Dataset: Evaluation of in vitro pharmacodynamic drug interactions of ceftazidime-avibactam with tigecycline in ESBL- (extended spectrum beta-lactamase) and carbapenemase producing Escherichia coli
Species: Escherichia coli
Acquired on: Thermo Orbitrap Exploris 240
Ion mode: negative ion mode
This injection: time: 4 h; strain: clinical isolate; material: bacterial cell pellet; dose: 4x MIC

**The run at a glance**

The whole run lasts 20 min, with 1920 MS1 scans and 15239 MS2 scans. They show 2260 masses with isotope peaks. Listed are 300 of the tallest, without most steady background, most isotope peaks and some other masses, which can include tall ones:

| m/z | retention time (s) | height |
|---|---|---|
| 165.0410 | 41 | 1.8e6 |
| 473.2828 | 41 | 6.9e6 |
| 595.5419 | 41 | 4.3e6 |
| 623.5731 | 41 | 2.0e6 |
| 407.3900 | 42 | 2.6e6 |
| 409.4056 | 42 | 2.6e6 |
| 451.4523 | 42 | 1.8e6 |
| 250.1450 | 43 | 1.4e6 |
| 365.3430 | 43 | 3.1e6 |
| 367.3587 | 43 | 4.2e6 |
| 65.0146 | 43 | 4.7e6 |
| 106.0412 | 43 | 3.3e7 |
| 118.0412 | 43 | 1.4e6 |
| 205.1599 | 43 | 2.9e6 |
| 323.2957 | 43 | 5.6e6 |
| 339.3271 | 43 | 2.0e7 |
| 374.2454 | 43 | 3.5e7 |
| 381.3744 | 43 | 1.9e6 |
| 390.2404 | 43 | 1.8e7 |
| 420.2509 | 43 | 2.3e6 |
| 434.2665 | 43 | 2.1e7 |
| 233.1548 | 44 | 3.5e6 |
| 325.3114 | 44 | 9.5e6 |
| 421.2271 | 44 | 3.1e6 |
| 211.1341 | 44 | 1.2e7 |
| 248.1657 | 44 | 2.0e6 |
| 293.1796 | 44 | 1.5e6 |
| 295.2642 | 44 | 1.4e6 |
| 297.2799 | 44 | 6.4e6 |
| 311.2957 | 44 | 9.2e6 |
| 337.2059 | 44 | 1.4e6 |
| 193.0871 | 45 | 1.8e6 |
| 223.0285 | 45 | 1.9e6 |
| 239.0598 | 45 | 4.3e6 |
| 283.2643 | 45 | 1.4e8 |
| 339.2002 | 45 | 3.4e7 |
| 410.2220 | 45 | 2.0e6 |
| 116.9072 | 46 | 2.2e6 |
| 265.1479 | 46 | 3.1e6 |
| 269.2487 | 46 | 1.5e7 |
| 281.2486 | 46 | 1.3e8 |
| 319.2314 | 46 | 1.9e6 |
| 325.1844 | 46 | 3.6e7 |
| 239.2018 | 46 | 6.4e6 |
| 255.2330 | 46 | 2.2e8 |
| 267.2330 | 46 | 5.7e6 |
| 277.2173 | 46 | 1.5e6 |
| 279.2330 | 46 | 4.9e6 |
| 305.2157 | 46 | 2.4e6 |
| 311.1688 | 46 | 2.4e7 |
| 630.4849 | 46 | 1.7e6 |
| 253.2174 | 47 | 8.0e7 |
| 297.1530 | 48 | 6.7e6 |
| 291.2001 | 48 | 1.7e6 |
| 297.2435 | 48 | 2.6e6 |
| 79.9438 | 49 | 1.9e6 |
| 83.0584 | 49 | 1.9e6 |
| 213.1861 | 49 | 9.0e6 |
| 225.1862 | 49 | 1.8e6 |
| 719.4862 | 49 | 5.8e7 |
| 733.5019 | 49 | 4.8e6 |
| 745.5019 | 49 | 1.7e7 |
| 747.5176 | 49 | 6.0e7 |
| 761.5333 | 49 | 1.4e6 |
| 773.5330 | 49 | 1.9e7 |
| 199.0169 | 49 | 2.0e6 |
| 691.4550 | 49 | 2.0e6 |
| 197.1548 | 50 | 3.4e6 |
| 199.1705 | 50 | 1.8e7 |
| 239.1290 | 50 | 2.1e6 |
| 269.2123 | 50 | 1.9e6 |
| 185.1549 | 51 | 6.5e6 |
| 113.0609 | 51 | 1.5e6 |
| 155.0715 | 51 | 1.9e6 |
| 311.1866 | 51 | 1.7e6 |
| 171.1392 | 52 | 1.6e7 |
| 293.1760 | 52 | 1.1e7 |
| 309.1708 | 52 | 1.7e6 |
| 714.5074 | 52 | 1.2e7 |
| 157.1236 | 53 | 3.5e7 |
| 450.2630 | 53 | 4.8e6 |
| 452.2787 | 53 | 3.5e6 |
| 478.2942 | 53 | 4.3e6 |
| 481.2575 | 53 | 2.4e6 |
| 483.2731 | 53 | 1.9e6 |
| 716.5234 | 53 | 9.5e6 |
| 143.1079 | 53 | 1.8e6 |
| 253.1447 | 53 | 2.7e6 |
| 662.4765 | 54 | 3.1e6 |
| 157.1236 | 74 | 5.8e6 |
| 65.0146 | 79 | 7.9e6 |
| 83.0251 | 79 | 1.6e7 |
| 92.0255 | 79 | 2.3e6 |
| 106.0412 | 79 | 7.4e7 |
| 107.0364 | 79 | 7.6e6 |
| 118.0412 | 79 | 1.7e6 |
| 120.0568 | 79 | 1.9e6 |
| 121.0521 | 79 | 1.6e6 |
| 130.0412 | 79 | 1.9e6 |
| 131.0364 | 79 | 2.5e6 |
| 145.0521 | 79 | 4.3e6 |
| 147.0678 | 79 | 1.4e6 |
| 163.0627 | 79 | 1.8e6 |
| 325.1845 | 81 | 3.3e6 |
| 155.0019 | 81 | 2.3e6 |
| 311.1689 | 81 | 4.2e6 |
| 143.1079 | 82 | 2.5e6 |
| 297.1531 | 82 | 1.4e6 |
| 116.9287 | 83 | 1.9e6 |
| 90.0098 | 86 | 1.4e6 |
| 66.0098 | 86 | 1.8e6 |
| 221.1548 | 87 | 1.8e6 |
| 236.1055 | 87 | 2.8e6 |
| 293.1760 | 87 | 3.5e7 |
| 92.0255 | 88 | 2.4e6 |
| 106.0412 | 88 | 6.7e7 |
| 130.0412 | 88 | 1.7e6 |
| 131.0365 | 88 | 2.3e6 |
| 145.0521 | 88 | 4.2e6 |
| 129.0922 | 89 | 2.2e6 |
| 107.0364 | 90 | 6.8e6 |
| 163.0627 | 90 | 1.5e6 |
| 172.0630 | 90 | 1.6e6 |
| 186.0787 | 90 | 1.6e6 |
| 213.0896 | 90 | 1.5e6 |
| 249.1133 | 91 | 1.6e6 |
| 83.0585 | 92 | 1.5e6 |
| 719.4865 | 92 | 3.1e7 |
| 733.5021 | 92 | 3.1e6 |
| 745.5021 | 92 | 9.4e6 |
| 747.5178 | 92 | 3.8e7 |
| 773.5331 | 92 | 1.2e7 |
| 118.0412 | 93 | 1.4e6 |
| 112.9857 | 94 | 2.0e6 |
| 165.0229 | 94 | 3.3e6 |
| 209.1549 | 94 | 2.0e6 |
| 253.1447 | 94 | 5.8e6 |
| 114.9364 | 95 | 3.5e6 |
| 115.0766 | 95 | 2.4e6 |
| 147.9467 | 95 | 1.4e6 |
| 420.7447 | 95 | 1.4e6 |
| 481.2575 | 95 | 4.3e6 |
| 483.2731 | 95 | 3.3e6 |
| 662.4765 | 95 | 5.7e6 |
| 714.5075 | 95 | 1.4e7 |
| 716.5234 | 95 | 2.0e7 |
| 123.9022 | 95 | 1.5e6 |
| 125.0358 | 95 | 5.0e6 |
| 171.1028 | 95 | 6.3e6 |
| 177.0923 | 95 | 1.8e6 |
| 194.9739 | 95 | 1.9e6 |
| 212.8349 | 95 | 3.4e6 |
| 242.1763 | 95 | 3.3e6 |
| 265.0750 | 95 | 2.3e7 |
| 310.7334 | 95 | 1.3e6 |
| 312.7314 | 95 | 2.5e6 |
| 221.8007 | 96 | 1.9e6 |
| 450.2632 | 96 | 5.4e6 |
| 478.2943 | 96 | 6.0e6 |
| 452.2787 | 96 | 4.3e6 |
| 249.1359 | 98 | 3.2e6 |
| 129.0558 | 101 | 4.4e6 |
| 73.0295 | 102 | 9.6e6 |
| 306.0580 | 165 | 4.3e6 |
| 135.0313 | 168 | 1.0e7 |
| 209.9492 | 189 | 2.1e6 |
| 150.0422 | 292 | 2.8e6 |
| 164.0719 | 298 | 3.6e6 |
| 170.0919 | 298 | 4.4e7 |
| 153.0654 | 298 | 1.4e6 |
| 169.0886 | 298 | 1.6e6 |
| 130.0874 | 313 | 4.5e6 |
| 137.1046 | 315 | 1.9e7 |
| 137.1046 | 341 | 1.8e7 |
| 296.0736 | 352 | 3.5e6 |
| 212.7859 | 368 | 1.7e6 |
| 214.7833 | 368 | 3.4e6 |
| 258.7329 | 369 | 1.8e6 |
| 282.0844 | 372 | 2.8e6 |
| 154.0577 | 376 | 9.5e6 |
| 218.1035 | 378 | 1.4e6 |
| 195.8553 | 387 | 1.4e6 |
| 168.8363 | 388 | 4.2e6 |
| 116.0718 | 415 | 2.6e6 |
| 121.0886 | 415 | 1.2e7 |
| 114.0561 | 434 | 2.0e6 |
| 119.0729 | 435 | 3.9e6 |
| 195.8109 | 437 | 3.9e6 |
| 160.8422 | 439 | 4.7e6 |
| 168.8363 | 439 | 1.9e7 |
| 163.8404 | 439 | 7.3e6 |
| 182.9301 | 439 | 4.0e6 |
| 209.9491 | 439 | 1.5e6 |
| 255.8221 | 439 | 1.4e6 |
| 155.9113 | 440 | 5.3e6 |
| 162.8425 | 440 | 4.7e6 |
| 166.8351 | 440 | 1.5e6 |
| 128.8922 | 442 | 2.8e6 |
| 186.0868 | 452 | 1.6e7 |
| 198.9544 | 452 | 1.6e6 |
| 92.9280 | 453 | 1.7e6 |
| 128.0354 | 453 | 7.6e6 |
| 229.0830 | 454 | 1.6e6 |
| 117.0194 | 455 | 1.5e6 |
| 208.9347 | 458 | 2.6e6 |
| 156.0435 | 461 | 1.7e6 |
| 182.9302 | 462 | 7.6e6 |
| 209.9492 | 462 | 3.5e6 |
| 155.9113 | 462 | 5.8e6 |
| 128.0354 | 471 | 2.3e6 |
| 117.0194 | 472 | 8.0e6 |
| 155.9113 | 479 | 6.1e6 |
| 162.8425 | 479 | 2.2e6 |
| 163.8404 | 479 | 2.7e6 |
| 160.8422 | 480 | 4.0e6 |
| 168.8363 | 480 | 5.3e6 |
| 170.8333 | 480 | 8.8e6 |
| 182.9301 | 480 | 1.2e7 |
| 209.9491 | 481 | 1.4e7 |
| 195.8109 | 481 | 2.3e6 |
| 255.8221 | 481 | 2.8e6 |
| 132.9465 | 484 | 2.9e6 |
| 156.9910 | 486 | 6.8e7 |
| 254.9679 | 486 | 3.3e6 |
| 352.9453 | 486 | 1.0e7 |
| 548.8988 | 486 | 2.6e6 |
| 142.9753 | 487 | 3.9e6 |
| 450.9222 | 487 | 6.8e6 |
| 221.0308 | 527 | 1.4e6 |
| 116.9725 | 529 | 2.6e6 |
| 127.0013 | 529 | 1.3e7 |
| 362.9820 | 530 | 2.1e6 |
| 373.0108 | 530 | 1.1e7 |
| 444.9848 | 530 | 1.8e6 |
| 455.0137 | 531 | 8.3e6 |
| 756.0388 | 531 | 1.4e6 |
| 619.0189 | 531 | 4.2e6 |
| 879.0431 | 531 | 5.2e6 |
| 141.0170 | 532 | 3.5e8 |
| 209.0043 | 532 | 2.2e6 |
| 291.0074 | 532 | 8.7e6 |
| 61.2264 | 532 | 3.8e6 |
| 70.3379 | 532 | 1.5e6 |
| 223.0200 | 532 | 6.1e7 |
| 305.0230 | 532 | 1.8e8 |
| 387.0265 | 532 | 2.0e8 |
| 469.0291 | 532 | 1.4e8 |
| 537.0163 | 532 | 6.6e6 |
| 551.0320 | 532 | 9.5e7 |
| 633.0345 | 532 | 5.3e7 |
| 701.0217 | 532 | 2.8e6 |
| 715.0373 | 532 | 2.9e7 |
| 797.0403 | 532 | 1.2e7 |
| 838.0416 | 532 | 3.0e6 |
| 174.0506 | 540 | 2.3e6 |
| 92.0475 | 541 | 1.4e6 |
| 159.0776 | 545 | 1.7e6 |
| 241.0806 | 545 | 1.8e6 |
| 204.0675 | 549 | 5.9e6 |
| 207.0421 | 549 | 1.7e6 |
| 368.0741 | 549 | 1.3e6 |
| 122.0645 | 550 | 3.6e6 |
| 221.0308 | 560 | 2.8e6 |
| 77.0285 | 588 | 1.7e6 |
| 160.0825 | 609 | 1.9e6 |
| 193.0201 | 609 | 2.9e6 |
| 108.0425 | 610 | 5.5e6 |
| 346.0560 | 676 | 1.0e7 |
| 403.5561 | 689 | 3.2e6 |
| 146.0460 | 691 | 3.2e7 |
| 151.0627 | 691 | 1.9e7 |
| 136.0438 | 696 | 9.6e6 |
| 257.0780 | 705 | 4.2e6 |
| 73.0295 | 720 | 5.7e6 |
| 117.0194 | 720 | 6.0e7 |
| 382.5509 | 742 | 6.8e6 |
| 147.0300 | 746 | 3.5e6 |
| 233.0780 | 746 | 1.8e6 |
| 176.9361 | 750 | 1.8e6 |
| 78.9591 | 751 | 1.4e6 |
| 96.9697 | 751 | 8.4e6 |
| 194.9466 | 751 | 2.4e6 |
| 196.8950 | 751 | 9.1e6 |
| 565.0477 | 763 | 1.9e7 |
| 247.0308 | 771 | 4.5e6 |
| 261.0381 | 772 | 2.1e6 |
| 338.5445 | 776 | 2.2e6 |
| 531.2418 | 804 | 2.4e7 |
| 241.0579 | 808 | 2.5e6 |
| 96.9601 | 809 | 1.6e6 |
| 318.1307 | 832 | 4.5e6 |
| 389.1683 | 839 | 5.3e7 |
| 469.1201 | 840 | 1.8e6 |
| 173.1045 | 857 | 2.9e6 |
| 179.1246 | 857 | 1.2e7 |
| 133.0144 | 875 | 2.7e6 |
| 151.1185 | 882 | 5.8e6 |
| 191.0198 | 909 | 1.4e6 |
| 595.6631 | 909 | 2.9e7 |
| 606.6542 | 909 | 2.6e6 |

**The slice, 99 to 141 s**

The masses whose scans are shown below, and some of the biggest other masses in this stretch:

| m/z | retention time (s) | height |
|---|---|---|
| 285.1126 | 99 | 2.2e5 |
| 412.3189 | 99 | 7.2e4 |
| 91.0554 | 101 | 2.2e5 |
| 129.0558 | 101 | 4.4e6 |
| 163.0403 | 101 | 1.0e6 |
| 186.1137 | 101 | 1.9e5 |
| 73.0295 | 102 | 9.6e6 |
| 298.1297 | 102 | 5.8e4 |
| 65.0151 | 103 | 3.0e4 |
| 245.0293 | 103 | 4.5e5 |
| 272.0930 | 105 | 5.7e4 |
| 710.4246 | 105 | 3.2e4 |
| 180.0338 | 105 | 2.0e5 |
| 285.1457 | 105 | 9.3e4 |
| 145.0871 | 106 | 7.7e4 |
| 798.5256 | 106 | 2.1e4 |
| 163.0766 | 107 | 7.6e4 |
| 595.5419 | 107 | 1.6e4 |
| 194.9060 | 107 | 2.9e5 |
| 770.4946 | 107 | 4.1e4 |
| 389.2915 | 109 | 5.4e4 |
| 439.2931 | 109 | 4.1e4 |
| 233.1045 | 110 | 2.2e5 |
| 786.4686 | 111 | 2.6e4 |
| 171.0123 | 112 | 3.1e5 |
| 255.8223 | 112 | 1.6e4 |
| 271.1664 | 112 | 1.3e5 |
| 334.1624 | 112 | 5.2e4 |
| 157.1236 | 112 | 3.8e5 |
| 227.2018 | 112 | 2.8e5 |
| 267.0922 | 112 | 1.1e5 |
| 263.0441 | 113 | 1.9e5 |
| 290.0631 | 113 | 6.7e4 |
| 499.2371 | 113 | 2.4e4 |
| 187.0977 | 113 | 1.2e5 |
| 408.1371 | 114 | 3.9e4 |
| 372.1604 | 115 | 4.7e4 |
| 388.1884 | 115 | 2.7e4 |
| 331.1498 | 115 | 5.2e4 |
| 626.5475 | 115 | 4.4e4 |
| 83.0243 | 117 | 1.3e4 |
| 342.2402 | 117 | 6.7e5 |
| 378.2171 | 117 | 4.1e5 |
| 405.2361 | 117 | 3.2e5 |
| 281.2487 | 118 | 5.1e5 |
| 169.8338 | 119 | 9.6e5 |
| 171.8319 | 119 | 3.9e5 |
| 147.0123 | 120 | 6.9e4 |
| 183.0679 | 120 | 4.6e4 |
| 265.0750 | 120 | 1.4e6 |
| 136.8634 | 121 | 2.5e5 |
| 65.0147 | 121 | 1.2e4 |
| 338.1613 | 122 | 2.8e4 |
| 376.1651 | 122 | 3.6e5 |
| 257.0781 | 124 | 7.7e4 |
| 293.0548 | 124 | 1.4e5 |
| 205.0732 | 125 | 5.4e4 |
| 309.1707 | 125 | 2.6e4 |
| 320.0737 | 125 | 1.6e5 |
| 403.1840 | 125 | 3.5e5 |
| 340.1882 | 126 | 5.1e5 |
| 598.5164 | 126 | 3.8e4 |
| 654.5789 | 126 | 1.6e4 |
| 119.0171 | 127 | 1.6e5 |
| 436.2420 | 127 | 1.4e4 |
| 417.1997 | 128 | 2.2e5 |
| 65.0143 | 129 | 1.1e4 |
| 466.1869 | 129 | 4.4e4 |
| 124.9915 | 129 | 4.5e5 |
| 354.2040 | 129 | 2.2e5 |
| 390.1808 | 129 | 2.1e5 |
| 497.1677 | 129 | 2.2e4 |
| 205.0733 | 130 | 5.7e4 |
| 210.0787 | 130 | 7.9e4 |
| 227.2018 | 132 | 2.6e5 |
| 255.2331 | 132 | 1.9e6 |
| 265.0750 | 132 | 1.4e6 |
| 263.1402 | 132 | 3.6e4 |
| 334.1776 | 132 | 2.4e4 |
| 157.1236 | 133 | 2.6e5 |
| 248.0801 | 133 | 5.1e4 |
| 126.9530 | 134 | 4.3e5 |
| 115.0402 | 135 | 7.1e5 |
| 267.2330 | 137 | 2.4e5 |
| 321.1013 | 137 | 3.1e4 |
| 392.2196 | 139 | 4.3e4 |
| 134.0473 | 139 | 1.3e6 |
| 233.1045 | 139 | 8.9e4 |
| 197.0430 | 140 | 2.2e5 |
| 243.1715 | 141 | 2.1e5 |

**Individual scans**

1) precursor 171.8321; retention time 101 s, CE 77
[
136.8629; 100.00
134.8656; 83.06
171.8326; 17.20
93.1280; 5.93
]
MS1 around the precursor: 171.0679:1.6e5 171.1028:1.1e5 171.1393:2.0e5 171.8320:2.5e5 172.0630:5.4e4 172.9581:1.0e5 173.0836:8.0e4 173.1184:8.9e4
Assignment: Reads as inorganic or metal-containing ion. A better scan would help confirm this.

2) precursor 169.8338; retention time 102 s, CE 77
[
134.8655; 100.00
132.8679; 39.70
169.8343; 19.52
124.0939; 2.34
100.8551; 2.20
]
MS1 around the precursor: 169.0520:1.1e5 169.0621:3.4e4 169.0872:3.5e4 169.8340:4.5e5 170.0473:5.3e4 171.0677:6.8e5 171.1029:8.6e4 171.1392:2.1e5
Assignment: Reads as inorganic or metal-containing ion.

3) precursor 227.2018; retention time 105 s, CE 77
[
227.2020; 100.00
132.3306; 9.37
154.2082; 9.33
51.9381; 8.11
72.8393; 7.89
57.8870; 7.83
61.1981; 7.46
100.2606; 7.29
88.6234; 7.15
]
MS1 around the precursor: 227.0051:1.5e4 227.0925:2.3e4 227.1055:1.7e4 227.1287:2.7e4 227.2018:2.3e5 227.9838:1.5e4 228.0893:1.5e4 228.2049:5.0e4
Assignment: Composition C14H27O2-; not identified further. A better scan would help confirm this.

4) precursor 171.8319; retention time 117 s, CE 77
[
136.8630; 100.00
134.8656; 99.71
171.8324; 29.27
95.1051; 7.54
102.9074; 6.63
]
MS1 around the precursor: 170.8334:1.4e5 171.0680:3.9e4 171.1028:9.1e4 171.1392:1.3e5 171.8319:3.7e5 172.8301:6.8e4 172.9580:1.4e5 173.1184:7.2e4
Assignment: Reads as inorganic or metal-containing ion.

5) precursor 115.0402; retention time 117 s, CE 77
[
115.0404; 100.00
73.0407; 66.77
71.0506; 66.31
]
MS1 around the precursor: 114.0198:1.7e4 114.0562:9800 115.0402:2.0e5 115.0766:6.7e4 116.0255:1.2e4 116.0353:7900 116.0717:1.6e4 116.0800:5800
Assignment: C5H7O3-; most likely C5H8O3 as [M-H]-. No structure assigned.

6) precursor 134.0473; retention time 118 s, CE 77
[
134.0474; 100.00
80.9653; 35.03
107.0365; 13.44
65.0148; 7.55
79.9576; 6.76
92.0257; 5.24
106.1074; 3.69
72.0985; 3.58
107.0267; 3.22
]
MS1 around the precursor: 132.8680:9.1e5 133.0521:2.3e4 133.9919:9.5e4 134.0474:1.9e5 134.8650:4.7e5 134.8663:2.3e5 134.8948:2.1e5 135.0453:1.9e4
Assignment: Composition C5H4N5-; not identified further.

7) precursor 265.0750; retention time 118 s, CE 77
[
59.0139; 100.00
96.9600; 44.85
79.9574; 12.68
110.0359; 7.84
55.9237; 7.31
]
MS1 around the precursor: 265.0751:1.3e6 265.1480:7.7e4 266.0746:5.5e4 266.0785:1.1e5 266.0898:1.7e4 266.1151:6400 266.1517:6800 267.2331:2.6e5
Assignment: C10H17O6S-; most likely C10H18O6S as [M-H]-. No structure assigned. A better scan would help confirm this.
Peak formulas, by exact mass:
- 59.0139 C2H3O2-
- 96.9600 HO4S-

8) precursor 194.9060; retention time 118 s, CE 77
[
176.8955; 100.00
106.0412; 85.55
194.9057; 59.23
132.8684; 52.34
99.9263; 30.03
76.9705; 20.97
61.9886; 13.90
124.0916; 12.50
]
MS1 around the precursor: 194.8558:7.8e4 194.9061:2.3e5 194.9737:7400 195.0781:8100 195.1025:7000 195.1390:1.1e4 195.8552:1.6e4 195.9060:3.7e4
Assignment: Reads as inorganic or metal-containing ion.

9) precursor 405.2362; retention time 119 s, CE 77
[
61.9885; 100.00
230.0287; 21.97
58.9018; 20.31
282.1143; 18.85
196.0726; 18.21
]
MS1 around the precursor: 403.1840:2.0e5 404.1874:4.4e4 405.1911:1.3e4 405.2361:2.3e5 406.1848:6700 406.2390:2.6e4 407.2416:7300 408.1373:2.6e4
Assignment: Candidate ion formulas, none certain: C17H33N4O7- 0.11.

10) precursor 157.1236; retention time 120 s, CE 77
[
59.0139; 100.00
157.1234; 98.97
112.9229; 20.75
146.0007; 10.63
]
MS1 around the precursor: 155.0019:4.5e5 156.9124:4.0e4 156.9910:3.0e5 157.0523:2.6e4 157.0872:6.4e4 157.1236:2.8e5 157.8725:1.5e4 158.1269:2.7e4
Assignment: C9H17O2-; most likely C9H18O2 as [M-H]-. No structure assigned. The spectrum may be mixed.
Peak formulas, by exact mass:
- 59.0139 C2H3O2- (loss of C7H14)
- 157.1234 C9H17O2- precursor
Structure candidates for C9H18O2 [M-H]-, most likely first:
- Heptyl acetate, CCCCCCCOC(C)=O (28%)
- none of these (72%)

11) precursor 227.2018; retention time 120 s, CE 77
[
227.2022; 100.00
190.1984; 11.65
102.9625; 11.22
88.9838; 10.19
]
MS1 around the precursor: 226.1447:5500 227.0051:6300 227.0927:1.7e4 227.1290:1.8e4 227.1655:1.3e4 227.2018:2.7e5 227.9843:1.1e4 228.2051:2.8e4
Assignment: Composition C14H27O2-; not identified further. Possibly formed in the source.

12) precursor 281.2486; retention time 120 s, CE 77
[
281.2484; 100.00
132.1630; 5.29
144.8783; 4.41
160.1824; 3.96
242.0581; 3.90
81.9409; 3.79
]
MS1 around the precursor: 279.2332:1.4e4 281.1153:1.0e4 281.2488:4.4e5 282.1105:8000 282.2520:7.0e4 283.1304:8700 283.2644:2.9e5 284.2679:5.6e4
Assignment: Composition C18H33O2-; not identified further. Possibly formed in the source.

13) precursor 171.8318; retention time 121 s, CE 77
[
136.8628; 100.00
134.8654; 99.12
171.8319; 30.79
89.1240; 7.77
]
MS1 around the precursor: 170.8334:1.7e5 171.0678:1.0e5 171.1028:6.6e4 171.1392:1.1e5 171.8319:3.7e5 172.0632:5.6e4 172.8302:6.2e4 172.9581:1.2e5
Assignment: Reads as inorganic or metal-containing ion. A better scan would help confirm this.

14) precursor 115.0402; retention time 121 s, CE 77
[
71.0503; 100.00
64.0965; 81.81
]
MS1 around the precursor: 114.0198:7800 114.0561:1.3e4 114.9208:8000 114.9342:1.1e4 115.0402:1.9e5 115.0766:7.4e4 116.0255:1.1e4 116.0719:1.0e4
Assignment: C5H7O3-; most likely C5H8O3 as [M-H]-. No structure assigned. A better scan would help confirm this.
Peak formulas, by exact mass:
- 71.0503 C4H7O- (loss of CO2)
Structure candidates for C5H8O3 [M-H]-, most likely first:
- 3-Oxopentanoic acid, CCC(=O)CC(=O)O (25%)
- Levulinic acid, CC(=O)CCC(=O)O (7%)
- 5-oxopentanoate, O=CCCCC(=O)O (7%)
- 2-Hydroxy-3-methylbut-2-enoic acid, CC(C)=C(O)C(=O)O (5%)
- none of these (56%)

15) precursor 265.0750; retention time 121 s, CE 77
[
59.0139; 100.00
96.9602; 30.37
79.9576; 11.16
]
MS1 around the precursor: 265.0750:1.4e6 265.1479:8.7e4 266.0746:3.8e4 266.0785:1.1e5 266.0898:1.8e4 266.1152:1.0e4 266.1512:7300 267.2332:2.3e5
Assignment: C10H17O6S-; most likely C10H18O6S as [M-H]-. No structure assigned. A better scan would help confirm this.
Peak formulas, by exact mass:
- 59.0139 C2H3O2-
- 96.9602 HO4S-

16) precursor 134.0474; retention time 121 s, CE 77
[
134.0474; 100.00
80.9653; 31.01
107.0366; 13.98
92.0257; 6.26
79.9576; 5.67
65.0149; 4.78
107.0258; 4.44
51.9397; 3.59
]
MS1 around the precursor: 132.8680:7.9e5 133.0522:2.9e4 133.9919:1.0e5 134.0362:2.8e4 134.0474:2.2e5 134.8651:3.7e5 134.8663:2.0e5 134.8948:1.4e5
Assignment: Composition C5H4N5-; not identified further.

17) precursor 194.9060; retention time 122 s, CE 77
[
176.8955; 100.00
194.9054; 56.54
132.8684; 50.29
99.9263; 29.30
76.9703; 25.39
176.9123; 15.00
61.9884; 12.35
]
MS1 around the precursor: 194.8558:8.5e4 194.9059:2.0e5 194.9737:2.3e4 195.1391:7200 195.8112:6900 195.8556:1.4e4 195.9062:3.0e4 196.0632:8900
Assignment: Reads as inorganic or metal-containing ion. A better scan would help confirm this.

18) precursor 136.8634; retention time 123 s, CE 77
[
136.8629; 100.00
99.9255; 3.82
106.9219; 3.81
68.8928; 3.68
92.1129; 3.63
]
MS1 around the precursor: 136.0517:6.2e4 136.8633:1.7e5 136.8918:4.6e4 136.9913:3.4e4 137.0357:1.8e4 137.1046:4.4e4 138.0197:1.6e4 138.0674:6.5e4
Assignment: Reads as inorganic or metal-containing ion. A better scan would help confirm this. The spectrum may be mixed.

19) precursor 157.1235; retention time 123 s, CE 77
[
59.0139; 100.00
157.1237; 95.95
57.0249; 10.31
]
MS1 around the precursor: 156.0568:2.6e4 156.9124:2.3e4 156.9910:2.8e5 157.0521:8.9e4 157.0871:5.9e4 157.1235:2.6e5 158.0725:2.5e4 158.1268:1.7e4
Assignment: C9H17O2-; most likely C9H18O2 as [M-H]-. No structure assigned. A better scan would help confirm this. The spectrum may be mixed.
Peak formulas, by exact mass:
- 59.0139 C2H3O2- (loss of C7H14)
- 157.1237 C9H17O2- precursor
Structure candidates for C9H18O2 [M-H]-, most likely first:
- Heptyl acetate, CCCCCCCOC(C)=O (26%)
- none of these (74%)

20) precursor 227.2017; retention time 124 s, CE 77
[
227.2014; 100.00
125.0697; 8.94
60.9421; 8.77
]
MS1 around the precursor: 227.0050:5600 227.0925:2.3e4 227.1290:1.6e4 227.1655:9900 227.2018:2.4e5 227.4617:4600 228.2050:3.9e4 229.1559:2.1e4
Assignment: Composition C14H27O2-; not identified further. A better scan would help confirm this.

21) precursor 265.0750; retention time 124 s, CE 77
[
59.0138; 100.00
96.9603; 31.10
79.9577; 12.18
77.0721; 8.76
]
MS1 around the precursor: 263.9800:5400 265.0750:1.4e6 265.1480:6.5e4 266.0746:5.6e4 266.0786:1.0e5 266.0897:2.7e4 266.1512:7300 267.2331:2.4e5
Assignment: Composition C10H17O6S-; not identified further. A better scan would help confirm this.
Peak formulas, by exact mass:
- 59.0138 C2H3O2-
- 96.9603 HO4S-

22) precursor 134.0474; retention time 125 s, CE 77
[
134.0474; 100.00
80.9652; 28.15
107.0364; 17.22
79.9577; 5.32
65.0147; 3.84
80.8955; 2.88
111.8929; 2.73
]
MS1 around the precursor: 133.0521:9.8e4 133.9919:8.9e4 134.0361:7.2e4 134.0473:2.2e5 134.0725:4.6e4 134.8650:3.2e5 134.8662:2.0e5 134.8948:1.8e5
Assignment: Composition C5H4N5-; not identified further.

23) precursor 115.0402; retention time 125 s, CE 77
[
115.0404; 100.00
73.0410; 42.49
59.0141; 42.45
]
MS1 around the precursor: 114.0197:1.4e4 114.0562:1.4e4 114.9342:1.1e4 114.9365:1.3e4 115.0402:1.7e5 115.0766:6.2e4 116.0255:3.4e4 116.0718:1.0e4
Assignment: Composition C5H7O3-; not identified further. A better scan would help confirm this.

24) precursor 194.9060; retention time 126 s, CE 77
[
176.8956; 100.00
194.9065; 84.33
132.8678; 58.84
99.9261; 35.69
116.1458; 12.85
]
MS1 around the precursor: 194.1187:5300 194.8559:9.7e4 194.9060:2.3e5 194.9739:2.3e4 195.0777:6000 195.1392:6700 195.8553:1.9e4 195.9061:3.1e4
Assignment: Reads as inorganic or metal-containing ion. A better scan would help confirm this.

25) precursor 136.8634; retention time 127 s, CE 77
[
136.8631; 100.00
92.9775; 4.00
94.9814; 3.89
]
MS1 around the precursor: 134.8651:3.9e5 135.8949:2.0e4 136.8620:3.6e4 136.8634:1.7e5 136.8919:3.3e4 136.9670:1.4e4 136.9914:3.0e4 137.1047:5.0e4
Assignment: Reads as inorganic or metal-containing ion. A better scan would help confirm this. The spectrum may be mixed.

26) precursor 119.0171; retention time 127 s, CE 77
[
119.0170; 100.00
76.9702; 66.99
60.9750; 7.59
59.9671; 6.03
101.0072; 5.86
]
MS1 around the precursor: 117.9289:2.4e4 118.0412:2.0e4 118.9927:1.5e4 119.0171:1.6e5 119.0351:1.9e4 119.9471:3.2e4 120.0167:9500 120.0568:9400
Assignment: Ion formula probably C4H7O2S-. Class: Sulfonyls.
Peak formulas, by exact mass:
- 60.9750 CHOS- (loss of C3H6O)
- 76.9702 CHO2S- (loss of C3H6)
- 101.0072 C4H5OS- (loss of H2O)
- 119.0170 C4H7O2S- precursor

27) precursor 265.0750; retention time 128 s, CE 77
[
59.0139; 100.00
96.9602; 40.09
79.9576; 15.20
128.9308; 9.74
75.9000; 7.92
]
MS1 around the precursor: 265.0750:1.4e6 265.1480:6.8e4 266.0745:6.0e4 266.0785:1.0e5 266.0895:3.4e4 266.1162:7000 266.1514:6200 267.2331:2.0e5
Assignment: C10H17O6S-; most likely C10H18O6S as [M-H]-. No structure assigned. A better scan would help confirm this.
Peak formulas, by exact mass:
- 59.0139 C2H3O2-
- 96.9602 HO4S-

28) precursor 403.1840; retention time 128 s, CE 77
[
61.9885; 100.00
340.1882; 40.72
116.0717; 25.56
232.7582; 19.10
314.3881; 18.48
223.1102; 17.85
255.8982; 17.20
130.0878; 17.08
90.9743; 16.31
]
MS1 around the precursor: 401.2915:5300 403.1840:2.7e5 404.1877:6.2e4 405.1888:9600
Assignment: Unassigned.

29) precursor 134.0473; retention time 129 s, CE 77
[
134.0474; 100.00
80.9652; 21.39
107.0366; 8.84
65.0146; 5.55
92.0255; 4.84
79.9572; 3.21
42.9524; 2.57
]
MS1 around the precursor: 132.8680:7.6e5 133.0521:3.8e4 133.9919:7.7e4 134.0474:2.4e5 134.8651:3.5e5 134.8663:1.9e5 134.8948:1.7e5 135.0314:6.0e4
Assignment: Composition C5H4N5-; not identified further.

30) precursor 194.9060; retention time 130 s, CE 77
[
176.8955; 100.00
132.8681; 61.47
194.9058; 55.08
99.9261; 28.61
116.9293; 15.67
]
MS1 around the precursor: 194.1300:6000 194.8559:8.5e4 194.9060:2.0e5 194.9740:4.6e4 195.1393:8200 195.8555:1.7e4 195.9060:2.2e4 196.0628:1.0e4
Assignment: Reads as inorganic or metal-containing ion. A better scan would help confirm this.

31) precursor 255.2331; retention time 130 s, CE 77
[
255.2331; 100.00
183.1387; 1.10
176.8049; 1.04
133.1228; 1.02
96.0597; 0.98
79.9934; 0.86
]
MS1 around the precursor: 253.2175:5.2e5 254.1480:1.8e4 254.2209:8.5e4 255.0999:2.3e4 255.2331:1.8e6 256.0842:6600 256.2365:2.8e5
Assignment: Composition C16H31O2-; not identified further. Possibly formed in the source.

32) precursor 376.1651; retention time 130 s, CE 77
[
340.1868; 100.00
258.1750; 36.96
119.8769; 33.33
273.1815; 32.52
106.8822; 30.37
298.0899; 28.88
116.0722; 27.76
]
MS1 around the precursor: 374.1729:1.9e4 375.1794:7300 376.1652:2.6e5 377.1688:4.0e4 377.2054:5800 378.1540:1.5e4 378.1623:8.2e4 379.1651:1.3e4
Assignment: Composition C16H27ClN3O5-; not identified further. This ion alone may not settle the call.

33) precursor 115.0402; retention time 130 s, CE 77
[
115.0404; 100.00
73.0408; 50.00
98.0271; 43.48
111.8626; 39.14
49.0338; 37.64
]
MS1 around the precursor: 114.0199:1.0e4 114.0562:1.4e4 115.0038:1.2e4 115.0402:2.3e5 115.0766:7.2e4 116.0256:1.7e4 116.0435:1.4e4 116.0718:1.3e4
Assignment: Composition C5H7O3-; not identified further.

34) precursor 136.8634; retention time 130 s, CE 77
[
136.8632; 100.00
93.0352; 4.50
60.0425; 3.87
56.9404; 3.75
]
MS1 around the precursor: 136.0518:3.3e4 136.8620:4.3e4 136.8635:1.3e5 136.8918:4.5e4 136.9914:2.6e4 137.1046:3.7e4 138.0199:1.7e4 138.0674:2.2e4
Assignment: Reads as inorganic or metal-containing ion. A better scan would help confirm this. The spectrum may be mixed.

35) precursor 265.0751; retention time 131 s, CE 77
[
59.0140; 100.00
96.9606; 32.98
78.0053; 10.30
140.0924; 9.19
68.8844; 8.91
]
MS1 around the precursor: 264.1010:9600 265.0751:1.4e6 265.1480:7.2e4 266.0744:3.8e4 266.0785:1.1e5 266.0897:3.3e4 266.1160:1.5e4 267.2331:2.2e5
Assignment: C10H17O6S-; most likely C10H18O6S as [M-H]-. No structure assigned.
Peak formulas, by exact mass:
- 59.0140 C2H3O2-
- 96.9606 HO4S-

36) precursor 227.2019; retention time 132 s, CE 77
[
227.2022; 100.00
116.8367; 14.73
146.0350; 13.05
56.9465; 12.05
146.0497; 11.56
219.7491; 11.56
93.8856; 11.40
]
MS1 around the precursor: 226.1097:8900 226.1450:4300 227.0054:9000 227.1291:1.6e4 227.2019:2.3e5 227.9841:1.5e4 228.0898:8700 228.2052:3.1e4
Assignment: Ion formula probably C14H27O2-. Possibly formed in the source.

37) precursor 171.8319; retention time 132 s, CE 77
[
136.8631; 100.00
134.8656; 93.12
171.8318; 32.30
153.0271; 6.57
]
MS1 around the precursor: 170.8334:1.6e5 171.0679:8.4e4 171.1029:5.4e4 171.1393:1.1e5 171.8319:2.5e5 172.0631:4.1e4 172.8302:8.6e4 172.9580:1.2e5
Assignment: Reads as inorganic or metal-containing ion. A better scan would help confirm this.

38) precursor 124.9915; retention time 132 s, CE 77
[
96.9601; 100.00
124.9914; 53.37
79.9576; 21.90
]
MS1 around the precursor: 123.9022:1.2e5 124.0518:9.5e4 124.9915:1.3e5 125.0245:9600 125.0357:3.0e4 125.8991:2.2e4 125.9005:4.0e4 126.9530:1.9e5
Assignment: [M-H]- of C2H6O4S, probably Ethyl sulfate, CCOS(=O)(=O)O. Class: Organic sulfuric acids and derivatives.
Peak formulas, by exact mass:
- 96.9601 HO4S- hydrogen sulfate
- 124.9914 C2H5O4S- precursor
Structure candidates for C2H6O4S [M-H]-, most likely first:
- Ethyl sulfate, CCOS(=O)(=O)O (80%)
- none of these (20%)

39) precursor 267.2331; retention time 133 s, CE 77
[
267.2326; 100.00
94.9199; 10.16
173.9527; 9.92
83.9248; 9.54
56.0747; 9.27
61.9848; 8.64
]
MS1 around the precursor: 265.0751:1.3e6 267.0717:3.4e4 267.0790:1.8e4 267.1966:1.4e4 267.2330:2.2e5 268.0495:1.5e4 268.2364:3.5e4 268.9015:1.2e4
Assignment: Ion formula probably C17H31O2-.

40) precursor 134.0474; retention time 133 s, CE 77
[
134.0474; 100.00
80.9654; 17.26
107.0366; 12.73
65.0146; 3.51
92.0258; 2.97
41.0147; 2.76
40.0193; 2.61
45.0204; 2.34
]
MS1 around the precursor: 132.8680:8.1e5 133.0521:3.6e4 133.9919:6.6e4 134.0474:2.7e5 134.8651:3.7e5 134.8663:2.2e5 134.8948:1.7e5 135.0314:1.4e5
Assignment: Composition C5H4N5-; not identified further.
Peak formulas, by exact mass:
- 40.0193 C2H2N- (loss of C3H2N4)
- 65.0146 C3HN2- (loss of C2H3N3)
- 92.0258 C4H2N3- (loss of CH2N2)
- 107.0366 C4H3N4- (loss of HCN)
- 134.0474 C5H4N5- precursor

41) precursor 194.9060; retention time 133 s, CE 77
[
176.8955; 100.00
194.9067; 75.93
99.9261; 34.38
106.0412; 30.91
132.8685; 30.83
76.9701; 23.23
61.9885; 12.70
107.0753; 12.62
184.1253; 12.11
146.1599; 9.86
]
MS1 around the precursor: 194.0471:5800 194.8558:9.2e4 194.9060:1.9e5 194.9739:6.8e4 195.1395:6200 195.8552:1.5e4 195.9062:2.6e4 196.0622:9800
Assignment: Reads as inorganic or metal-containing ion.

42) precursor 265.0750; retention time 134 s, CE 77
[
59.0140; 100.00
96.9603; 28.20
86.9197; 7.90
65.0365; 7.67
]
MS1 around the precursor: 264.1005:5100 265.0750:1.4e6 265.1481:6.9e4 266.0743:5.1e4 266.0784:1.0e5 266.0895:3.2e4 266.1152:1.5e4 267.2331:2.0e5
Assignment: Ion formula probably C10H17O6S-.
Peak formulas, by exact mass:
- 59.0140 C2H3O2-
- 96.9603 HO4S-

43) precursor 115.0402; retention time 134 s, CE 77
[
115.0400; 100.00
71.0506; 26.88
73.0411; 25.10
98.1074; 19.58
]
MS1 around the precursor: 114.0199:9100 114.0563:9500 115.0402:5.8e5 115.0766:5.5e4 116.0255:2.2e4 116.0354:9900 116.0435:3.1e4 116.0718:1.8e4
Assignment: C5H7O3-; most likely C5H8O3 as [M-H]-. No structure assigned.

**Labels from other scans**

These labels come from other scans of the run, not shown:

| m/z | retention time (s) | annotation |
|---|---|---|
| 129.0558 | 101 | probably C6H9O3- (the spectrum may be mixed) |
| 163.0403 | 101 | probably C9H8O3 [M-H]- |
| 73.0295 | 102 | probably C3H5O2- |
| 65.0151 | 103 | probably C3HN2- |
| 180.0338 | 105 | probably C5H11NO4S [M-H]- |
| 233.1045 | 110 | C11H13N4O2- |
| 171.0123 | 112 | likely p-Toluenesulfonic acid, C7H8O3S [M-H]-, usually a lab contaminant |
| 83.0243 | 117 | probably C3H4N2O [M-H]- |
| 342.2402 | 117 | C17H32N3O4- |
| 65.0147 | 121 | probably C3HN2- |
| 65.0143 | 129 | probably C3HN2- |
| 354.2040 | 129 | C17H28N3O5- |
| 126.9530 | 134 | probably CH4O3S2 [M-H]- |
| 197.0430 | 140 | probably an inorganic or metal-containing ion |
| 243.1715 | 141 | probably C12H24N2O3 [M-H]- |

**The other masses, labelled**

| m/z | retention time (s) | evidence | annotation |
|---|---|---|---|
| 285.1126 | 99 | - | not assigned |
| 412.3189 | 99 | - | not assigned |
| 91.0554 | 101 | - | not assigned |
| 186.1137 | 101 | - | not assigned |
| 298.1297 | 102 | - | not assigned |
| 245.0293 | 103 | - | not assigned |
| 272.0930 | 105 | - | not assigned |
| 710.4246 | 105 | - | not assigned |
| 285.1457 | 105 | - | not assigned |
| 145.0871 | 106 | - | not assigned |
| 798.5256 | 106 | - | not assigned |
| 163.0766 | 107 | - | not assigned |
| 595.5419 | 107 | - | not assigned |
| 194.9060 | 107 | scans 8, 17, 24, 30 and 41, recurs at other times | probably an inorganic or metal-containing ion (perhaps background, or a peak's tail) |
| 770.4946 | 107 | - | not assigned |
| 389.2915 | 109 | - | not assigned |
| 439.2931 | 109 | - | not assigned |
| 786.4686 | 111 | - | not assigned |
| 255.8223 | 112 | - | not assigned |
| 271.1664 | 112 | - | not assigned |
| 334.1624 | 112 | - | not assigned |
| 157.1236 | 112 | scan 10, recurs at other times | probably C9H18O2 [M-H]- (the spectrum may be mixed) (perhaps background, or a peak's tail) |
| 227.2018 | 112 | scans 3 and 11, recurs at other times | probably C14H27O2- (perhaps background, or a peak's tail) |
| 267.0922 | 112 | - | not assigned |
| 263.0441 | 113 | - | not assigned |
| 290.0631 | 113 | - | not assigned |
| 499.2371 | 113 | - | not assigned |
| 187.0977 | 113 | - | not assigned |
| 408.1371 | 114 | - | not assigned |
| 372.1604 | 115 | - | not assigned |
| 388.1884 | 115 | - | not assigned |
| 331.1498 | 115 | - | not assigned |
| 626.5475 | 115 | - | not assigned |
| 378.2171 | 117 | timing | probably [M+Cl]- of the molecule that gives 342.2402 (C17H33N3O4) |
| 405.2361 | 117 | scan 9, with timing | probably [M+NO3]- of the molecule that gives 342.2402 (C17H33N3O4) |
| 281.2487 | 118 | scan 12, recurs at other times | probably C18H33O2- (perhaps background, or a peak's tail) |
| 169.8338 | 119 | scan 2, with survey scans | probably an isotope peak of 167.8369 |
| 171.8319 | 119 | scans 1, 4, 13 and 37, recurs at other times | probably an inorganic or metal-containing ion (perhaps background, or a peak's tail) |
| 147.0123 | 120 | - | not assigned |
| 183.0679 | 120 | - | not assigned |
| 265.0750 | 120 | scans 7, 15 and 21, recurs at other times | probably C10H18O6S [M-H]- (perhaps background, or a peak's tail) |
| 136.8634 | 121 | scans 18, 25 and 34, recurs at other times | probably an inorganic or metal-containing ion (perhaps background, or a peak's tail) |
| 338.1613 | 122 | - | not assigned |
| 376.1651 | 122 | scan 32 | probably C16H27ClN3O5-, which with 340.1882 and 403.1840 fits [M+Cl]- of C16H27N3O5 |
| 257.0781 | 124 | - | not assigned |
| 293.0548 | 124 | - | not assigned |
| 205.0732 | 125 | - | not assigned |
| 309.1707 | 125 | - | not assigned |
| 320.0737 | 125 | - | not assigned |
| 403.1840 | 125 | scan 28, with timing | probably [M+NO3]- of the molecule that gives 376.1651 (C16H27N3O5) |
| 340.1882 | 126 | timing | probably [M-H]- of the molecule that gives 376.1651 (C16H27N3O5) |
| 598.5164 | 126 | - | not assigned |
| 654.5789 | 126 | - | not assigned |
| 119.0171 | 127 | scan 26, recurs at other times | tentatively C4H7O2S- (perhaps background, or a peak's tail) |
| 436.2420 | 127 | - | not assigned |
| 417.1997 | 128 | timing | probably [M+NO3]- of the molecule that gives 354.2040 (C17H29N3O5) |
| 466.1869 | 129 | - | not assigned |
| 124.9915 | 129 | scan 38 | likely Ethyl sulfate, C2H6O4S [M-H]- |
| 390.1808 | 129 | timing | probably [M+Cl]- of the molecule that gives 354.2040 (C17H29N3O5) |
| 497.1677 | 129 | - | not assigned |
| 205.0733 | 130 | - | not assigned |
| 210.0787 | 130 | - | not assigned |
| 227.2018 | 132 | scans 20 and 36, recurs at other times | probably C14H27O2- (perhaps background, or a peak's tail) |
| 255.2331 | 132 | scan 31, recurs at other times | probably C16H31O2- (perhaps background, or a peak's tail) |
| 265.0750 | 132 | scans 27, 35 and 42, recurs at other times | probably C10H18O6S [M-H]- (perhaps background, or a peak's tail) |
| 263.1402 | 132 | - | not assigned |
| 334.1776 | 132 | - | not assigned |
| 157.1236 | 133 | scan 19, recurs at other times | probably C9H18O2 [M-H]- (the spectrum may be mixed) (perhaps background, or a peak's tail) |
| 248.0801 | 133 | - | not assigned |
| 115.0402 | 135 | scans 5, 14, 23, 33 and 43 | probably C5H8O3 [M-H]- |
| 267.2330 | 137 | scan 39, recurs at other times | tentatively C17H31O2- (perhaps background, or a peak's tail) |
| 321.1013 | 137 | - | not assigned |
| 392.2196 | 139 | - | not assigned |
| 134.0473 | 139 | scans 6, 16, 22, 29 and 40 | probably C5H4N5- |
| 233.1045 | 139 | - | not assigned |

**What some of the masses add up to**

- At 117 s, 3 masses probably come from one molecule, C17H33N3O4: 342.2402 [M-H]-, 378.2171 [M+Cl]- and 405.2361 [M+NO3]-.
- At 122 s, 3 masses probably come from one molecule, C16H27N3O5: 376.1651 [M+Cl]-, 340.1882 [M-H]- and 403.1840 [M+NO3]-.
- At 129 s, 3 masses probably come from one molecule, C17H29N3O5: 354.2040 [M-H]-, 390.1808 [M+Cl]- and 417.1997 [M+NO3]-.